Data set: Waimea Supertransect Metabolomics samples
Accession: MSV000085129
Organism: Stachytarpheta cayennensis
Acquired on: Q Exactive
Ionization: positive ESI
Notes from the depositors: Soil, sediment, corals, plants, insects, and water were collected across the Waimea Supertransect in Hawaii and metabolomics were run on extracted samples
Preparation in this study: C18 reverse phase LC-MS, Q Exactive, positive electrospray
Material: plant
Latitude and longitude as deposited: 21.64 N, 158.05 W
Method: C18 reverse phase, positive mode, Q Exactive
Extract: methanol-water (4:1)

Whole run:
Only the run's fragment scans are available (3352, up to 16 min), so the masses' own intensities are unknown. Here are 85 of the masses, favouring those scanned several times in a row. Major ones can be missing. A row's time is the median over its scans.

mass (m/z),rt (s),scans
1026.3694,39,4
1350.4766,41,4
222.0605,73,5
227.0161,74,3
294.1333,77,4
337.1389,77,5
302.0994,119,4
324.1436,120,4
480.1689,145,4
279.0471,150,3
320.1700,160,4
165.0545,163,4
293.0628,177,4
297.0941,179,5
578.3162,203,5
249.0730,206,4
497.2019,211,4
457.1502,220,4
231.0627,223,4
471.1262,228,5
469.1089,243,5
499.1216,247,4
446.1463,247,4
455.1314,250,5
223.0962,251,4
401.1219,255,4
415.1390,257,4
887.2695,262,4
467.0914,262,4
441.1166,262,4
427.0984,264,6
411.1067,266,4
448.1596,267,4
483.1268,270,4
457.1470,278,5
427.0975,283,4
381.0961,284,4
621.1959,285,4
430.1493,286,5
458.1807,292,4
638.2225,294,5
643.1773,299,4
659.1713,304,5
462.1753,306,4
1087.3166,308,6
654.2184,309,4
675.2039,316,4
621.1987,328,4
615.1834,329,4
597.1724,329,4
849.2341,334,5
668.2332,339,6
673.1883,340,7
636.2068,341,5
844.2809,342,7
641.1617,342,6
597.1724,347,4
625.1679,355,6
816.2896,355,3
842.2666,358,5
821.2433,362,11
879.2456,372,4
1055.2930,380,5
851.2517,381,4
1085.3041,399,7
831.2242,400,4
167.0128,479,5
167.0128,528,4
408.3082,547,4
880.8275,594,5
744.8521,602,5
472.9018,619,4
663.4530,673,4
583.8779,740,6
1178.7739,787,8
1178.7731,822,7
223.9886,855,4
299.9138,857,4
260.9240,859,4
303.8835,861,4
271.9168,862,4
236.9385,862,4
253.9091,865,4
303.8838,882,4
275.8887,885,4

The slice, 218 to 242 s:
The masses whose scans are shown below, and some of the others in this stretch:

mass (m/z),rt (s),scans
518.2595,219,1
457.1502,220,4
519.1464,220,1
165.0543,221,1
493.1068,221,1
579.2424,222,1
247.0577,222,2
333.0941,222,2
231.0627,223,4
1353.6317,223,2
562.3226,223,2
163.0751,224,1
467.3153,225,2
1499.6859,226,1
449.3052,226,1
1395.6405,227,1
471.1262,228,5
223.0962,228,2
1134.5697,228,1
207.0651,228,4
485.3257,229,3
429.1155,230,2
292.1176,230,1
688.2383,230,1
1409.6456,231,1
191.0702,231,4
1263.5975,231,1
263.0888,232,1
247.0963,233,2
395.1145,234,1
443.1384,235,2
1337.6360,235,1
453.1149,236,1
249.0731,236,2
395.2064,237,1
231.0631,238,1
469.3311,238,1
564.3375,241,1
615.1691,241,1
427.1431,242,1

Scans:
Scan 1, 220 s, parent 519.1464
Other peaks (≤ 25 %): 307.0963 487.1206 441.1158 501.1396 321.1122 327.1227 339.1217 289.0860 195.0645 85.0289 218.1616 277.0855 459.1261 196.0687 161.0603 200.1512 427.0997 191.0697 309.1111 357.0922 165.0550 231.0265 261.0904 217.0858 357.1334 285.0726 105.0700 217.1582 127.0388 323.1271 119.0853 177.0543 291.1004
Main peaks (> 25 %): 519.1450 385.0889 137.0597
Reads as metal adduct ion.

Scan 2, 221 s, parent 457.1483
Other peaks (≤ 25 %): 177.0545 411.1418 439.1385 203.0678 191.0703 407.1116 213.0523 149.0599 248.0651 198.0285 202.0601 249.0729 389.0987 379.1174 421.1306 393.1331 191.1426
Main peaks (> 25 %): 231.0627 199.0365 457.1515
Losses from the precursor: H2O to 439.1385. Tentative formulas, best first: C23H22N4NaO5+, score 0.11.

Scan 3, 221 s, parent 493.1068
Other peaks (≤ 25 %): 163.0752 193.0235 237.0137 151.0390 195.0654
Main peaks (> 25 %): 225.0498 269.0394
No annotation.

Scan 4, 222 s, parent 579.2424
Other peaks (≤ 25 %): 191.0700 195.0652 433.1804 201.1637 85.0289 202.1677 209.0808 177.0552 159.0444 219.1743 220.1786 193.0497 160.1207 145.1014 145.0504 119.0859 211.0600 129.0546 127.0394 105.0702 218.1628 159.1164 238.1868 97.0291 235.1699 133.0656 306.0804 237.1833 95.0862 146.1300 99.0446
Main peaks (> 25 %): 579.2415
By mass alone: 145.1014 C11H13+, 129.0546 C6H9O3+, 127.0394 C6H7O3+, 119.0859 C9H11+, 105.0702 C8H9+, 99.0446 C5H7O2+, 97.0291 C5H5O2+, 95.0862 C7H11+, 85.0289 C4H5O2+.

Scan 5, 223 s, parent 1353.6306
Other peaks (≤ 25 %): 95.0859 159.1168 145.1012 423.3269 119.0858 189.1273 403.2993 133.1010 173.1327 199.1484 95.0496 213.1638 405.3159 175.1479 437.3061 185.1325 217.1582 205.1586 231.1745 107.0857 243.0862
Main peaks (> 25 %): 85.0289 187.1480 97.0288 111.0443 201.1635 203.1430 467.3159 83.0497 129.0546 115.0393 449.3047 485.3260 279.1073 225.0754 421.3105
Ion formula probably C63H101O31+.
Peak assignments: 83.0497 = C5H7O+ | 85.0289 = C4H5O2+ | 95.0496 = C6H7O+ | 95.0859 = C7H11+ | 97.0288 = C5H5O2+ | 107.0857 = C8H11+ | 111.0443 = C6H7O2+ | 115.0393 = C5H7O3+ | 119.0858 = C9H11+ | 129.0546 = C6H9O3+ | 133.1010 = C10H13+ | 145.1012 = C11H13+ | 159.1168 = C12H15+ | 173.1327 = C13H17+ | 175.1479 = C13H19+ | 185.1325 = C14H17+ | 187.1480 = C14H19+ | 189.1273 = C13H17O+ | 199.1484 = C15H19+ | 201.1635 = C15H21+ | 203.1430 = C14H19O+ | 205.1586 = C14H21O+ | 213.1638 = C16H21+ | 217.1582 = C15H21O+ | 225.0754 = C11H13O5+ | 231.1745 = C16H23O+ | 243.0862 = C11H15O6+ | 279.1073 = C11H19O8+ | 403.2993 = C29H39O+ | 405.3159 = C29H41O+ | 421.3105 = C29H41O2+ | 423.3269 = C29H43O2+ | 437.3061 = C29H41O3+ | 449.3047 = C30H41O3+ | 467.3159 = C30H43O4+ | 485.3260 = C30H45O5+

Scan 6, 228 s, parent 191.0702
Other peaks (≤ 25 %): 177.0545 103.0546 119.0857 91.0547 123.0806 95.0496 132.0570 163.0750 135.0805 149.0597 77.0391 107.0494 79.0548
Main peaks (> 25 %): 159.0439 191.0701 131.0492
Ion formula C11H11O3+; adduct and structure open.
Peak assignments: 91.0547 = C7H7+ loss of C4H4O3 | 103.0546 = C8H7+ loss of C3H4O3 | 119.0857 = C9H11+ loss of C2O3 | 131.0492 = C9H7O+ loss of C2H4O2 | 159.0439 = C10H7O2+ loss of CH4O | 177.0545 = C10H9O3+ loss of CH2 | 191.0701 = C11H11O3+ precursor

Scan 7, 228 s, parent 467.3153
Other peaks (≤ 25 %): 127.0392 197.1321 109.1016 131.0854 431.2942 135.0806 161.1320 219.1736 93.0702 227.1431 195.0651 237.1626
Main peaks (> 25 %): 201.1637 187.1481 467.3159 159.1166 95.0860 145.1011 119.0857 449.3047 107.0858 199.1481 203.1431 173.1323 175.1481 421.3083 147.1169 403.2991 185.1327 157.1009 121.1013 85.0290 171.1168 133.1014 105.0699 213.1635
Ion formula C30H43O4+; adduct and structure open.
Peak assignments: 85.0290 = C4H5O2+ | 93.0702 = C7H9+ | 95.0860 = C7H11+ | 105.0699 = C8H9+ | 107.0858 = C8H11+ | 109.1016 = C8H13+ | 119.0857 = C9H11+ | 121.1013 = C9H13+ | 127.0392 = C6H7O3+ | 131.0854 = C10H11+ | 133.1014 = C10H13+ | 135.0806 = C9H11O+ | 145.1011 = C11H13+ | 147.1169 = C11H15+ | 157.1009 = C12H13+ | 159.1166 = C12H15+ | 161.1320 = C12H17+ | 171.1168 = C13H15+ | 173.1323 = C13H17+ | 175.1481 = C13H19+ | 185.1327 = C14H17+ | 187.1481 = C14H19+ | 195.0651 = C10H11O4+ | 197.1321 = C15H17+ | 199.1481 = C15H19+ | 201.1637 = C15H21+ | 203.1431 = C14H19O+ | 213.1635 = C16H21+ | 227.1431 = C16H19O+ | 403.2991 = C29H39O+ loss of CH2O2 + H2O | 431.2942 = C30H39O2+ loss of 2 H2O | 449.3047 = C30H41O3+ loss of H2O | 467.3159 = C30H43O4+ precursor

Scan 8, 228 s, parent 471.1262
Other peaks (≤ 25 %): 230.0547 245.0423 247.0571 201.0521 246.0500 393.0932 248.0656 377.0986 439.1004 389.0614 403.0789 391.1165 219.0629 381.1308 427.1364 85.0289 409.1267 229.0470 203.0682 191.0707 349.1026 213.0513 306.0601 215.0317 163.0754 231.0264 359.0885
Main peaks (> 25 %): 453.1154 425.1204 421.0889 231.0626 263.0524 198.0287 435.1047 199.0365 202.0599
Ion C22H24NaO10+, likely [M+Na]+ of C22H24O10; structure open.
Peak assignments: 85.0289 = C4H5O2+ | 163.0754 = C10H11O2+ | 191.0707 = C11H11O3+ | 198.0287 = C10H7NaO3+• | 199.0365 = C10H8NaO3+ | 201.0521 = C10H10NaO3+ | 202.0599 = C10H11NaO3+• | 203.0682 = C10H12NaO3+ | 215.0317 = C10H8NaO4+ | 219.0629 = C10H12NaO4+ | 229.0470 = C11H10NaO4+ | 230.0547 = C11H11NaO4+• | 231.0264 = C10H8NaO5+ | 231.0626 = C11H12NaO4+ | 245.0423 = C11H10NaO5+ | 246.0500 = C11H11NaO5+• | 248.0656 = C11H13NaO5+• | 263.0524 = C11H12NaO6+ | 381.1308 = C20H22NaO6+ loss of C2H2O4 | 391.1165 = C21H20NaO6+ loss of CH4O4 | 409.1267 = C21H22NaO7+ loss of CH2O3 | 425.1204 = C21H22NaO8+ loss of CH2O2 | 427.1364 = C21H24NaO8+ loss of CO2 | 439.1004 = C21H20NaO9+ loss of CH4O | 453.1154 = C22H22NaO9+ loss of H2O

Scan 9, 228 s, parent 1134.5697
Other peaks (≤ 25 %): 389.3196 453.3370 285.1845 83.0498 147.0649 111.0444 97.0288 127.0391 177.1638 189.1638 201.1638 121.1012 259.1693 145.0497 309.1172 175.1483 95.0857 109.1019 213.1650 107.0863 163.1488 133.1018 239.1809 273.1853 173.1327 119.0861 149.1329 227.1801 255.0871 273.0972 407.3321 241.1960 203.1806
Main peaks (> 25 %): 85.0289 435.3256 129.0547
Ion C54H88NO24+, likely [M+NH4]+ of C54H84O24; structure open.
Peak assignments: 83.0498 = C5H7O+ | 85.0289 = C4H5O2+ | 95.0857 = C7H11+ | 97.0288 = C5H5O2+ | 107.0863 = C8H11+ | 109.1019 = C8H13+ | 111.0444 = C6H7O2+ | 119.0861 = C9H11+ | 121.1012 = C9H13+ | 127.0391 = C6H7O3+ | 129.0547 = C6H9O3+ | 133.1018 = C10H13+ | 145.0497 = C6H9O4+ | 147.0649 = C6H11O4+ | 149.1329 = C11H17+ | 163.1488 = C12H19+ | 173.1327 = C13H17+ | 175.1483 = C13H19+ | 177.1638 = C13H21+ | 189.1638 = C14H21+ | 201.1638 = C15H21+ | 203.1806 = C15H23+ | 213.1650 = C16H21+ | 227.1801 = C17H23+ | 239.1809 = C18H23+ | 241.1960 = C18H25+ | 255.0871 = C12H15O6+ | 259.1693 = C17H23O2+ | 273.0972 = C12H17O7+ | 273.1853 = C18H25O2+ | 285.1845 = C19H25O2+ | 407.3321 = C29H43O+ | 435.3256 = C30H43O2+ | 453.3370 = C30H45O3+

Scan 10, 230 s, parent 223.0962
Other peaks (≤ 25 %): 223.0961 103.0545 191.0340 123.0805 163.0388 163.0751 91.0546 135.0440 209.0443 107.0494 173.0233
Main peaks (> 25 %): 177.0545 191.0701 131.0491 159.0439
Ion C12H15O4+, likely [M+H]+ of C12H14O4; structure open.
Peak assignments: 103.0545 = C8H7+ loss of C4H8O4 | 123.0805 = C8H11O+ loss of C4H4O3 | 131.0491 = C9H7O+ loss of C3H8O3 | 159.0439 = C10H7O2+ | 163.0388 = C9H7O3+ loss of C3H8O | 163.0751 = C10H11O2+ loss of C2H4O2 | 177.0545 = C10H9O3+ loss of C2H6O | 191.0701 = C11H11O3+ loss of CH4O | 223.0961 = C12H15O4+ precursor
Ranked candidates for C12H14O4 [M+H]+: dimethyl 2-benzylpropanedioate, COC(=O)C(Cc1ccccc1)C(=O)OC (0.06) | dimethyl 3,3a,6,6a-tetrahydropentalene-1,4-dicarboxylate, COC(=O)C1=CCC2C(C(=O)OC)=CCC12 (0.04) | other (0.90)

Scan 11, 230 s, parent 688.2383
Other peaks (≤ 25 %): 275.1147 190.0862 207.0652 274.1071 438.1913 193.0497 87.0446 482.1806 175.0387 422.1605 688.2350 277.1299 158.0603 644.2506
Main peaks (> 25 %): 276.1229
Tentative formulas, best first: C37H38NO12+, score 0.53. Under C37H38NO12+: assigned ions: 482.1806 C26H28NO8+, 438.1913 C25H28NO6+, 276.1229 C15H18NO4+, 274.1071 C15H16NO4+, 207.0652 C11H11O4+, 193.0497 C10H9O4+, 190.0862 C11H12NO2+, 175.0387 C10H7O3+, 87.0446 C4H7O2+.

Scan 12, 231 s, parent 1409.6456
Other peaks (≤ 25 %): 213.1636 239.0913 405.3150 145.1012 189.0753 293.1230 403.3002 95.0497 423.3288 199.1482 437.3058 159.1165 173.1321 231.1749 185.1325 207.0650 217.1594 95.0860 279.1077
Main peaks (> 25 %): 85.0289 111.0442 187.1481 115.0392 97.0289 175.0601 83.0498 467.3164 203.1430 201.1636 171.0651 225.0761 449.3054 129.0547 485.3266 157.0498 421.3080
By mass alone: 157.0498 C7H9O4+, 145.1012 C11H13+, 129.0547 C6H9O3+, 115.0392 C5H7O3+, 111.0442 C6H7O2+, 97.0289 C5H5O2+, 95.0860 C7H11+, 95.0497 C6H7O+, 85.0289 C4H5O2+, 83.0498 C5H7O+.

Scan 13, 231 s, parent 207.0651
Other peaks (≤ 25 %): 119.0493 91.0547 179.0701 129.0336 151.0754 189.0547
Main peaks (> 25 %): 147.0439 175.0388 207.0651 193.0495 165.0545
Ion formula C11H11O4+; adduct and structure open.
Peak assignments: 91.0547 = C7H7+ loss of C4H4O4 | 119.0493 = C8H7O+ loss of C3H4O3 | 129.0336 = C9H5O+ loss of C2H6O3 | 147.0439 = C9H7O2+ loss of C2H4O2 | 165.0545 = C9H9O3+ loss of C2H2O | 175.0388 = C10H7O3+ loss of CH4O | 179.0701 = C10H11O3+ loss of CO | 193.0495 = C10H9O4+ loss of CH2 | 207.0651 = C11H11O4+ precursor

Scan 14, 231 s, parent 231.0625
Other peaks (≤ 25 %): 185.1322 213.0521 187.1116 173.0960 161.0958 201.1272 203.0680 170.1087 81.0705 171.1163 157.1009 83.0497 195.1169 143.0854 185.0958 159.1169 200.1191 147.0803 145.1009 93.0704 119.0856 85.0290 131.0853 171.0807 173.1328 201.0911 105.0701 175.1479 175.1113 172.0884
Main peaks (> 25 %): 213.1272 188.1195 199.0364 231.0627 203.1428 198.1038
Ion C11H12NaO4+, likely [M+Na]+ of C11H12O4; structure open.

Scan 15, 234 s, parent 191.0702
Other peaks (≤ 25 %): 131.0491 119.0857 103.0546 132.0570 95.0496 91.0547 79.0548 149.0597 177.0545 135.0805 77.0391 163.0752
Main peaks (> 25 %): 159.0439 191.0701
Ion formula C11H11O3+; adduct and structure open. May be an in-source fragment.
Peak assignments: 103.0546 = C8H7+ loss of C3H4O3 | 119.0857 = C9H11+ loss of C2O3 | 131.0491 = C9H7O+ loss of C2H4O2 | 159.0439 = C10H7O2+ loss of CH4O | 191.0701 = C11H11O3+ precursor

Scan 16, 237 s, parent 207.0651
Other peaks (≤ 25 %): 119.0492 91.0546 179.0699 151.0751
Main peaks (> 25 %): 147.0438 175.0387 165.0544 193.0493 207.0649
Ion formula C11H11O4+; adduct and structure open.
Peak assignments: 91.0546 = C7H7+ loss of C4H4O4 | 119.0492 = C8H7O+ loss of C3H4O3 | 147.0438 = C9H7O2+ loss of C2H4O2 | 165.0544 = C9H9O3+ loss of C2H2O | 175.0387 = C10H7O3+ loss of CH4O | 179.0699 = C10H11O3+ loss of CO | 193.0493 = C10H9O4+ loss of CH2 | 207.0649 = C11H11O4+ precursor

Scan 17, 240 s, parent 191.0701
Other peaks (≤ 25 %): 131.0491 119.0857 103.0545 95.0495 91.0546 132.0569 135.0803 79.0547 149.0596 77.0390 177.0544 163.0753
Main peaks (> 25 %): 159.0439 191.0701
Ion formula C11H11O3+; adduct and structure open.
Peak assignments: 103.0545 = C8H7+ loss of C3H4O3 | 119.0857 = C9H11+ loss of C2O3 | 131.0491 = C9H7O+ loss of C2H4O2 | 159.0439 = C10H7O2+ loss of CH4O | 191.0701 = C11H11O3+ precursor

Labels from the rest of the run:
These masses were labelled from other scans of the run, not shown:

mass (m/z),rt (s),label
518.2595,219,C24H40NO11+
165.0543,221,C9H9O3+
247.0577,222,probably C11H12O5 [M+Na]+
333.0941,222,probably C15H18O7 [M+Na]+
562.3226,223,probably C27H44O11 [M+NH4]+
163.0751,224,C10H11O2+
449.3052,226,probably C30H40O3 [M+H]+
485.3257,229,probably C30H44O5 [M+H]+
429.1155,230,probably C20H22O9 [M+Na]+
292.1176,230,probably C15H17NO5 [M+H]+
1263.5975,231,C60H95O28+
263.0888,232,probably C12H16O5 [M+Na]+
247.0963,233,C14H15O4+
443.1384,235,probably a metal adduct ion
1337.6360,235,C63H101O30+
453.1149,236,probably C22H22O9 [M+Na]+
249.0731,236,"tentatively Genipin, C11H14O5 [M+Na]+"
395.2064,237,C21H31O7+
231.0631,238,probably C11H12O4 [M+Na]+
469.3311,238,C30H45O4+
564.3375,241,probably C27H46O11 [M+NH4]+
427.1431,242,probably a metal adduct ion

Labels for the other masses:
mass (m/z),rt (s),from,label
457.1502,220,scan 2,no label
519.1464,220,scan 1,probably a metal adduct ion
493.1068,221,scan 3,no label
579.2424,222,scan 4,no label
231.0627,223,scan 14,probably C11H12O4 [M+Na]+
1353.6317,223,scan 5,tentatively C63H101O31+
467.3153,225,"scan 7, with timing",probably [M+H-H2O]+ of the molecule that gives 485.3257 (C30H44O5)
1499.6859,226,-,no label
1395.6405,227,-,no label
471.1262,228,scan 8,probably C22H24O10 [M+Na]+
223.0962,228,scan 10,probably C12H14O4 [M+H]+
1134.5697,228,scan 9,probably C54H84O24 [M+NH4]+
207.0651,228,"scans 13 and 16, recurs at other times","C11H11O4+ (perhaps background, or a peak's tail)"
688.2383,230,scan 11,no label
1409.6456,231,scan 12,no label
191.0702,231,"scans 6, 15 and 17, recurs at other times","C11H11O3+ (perhaps background, or a peak's tail)"
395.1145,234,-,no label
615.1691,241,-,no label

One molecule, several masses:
- At 229 s, 2 masses probably come from one molecule, C30H44O5: 485.3257 [M+H]+ and 467.3153 [M+H-H2O]+.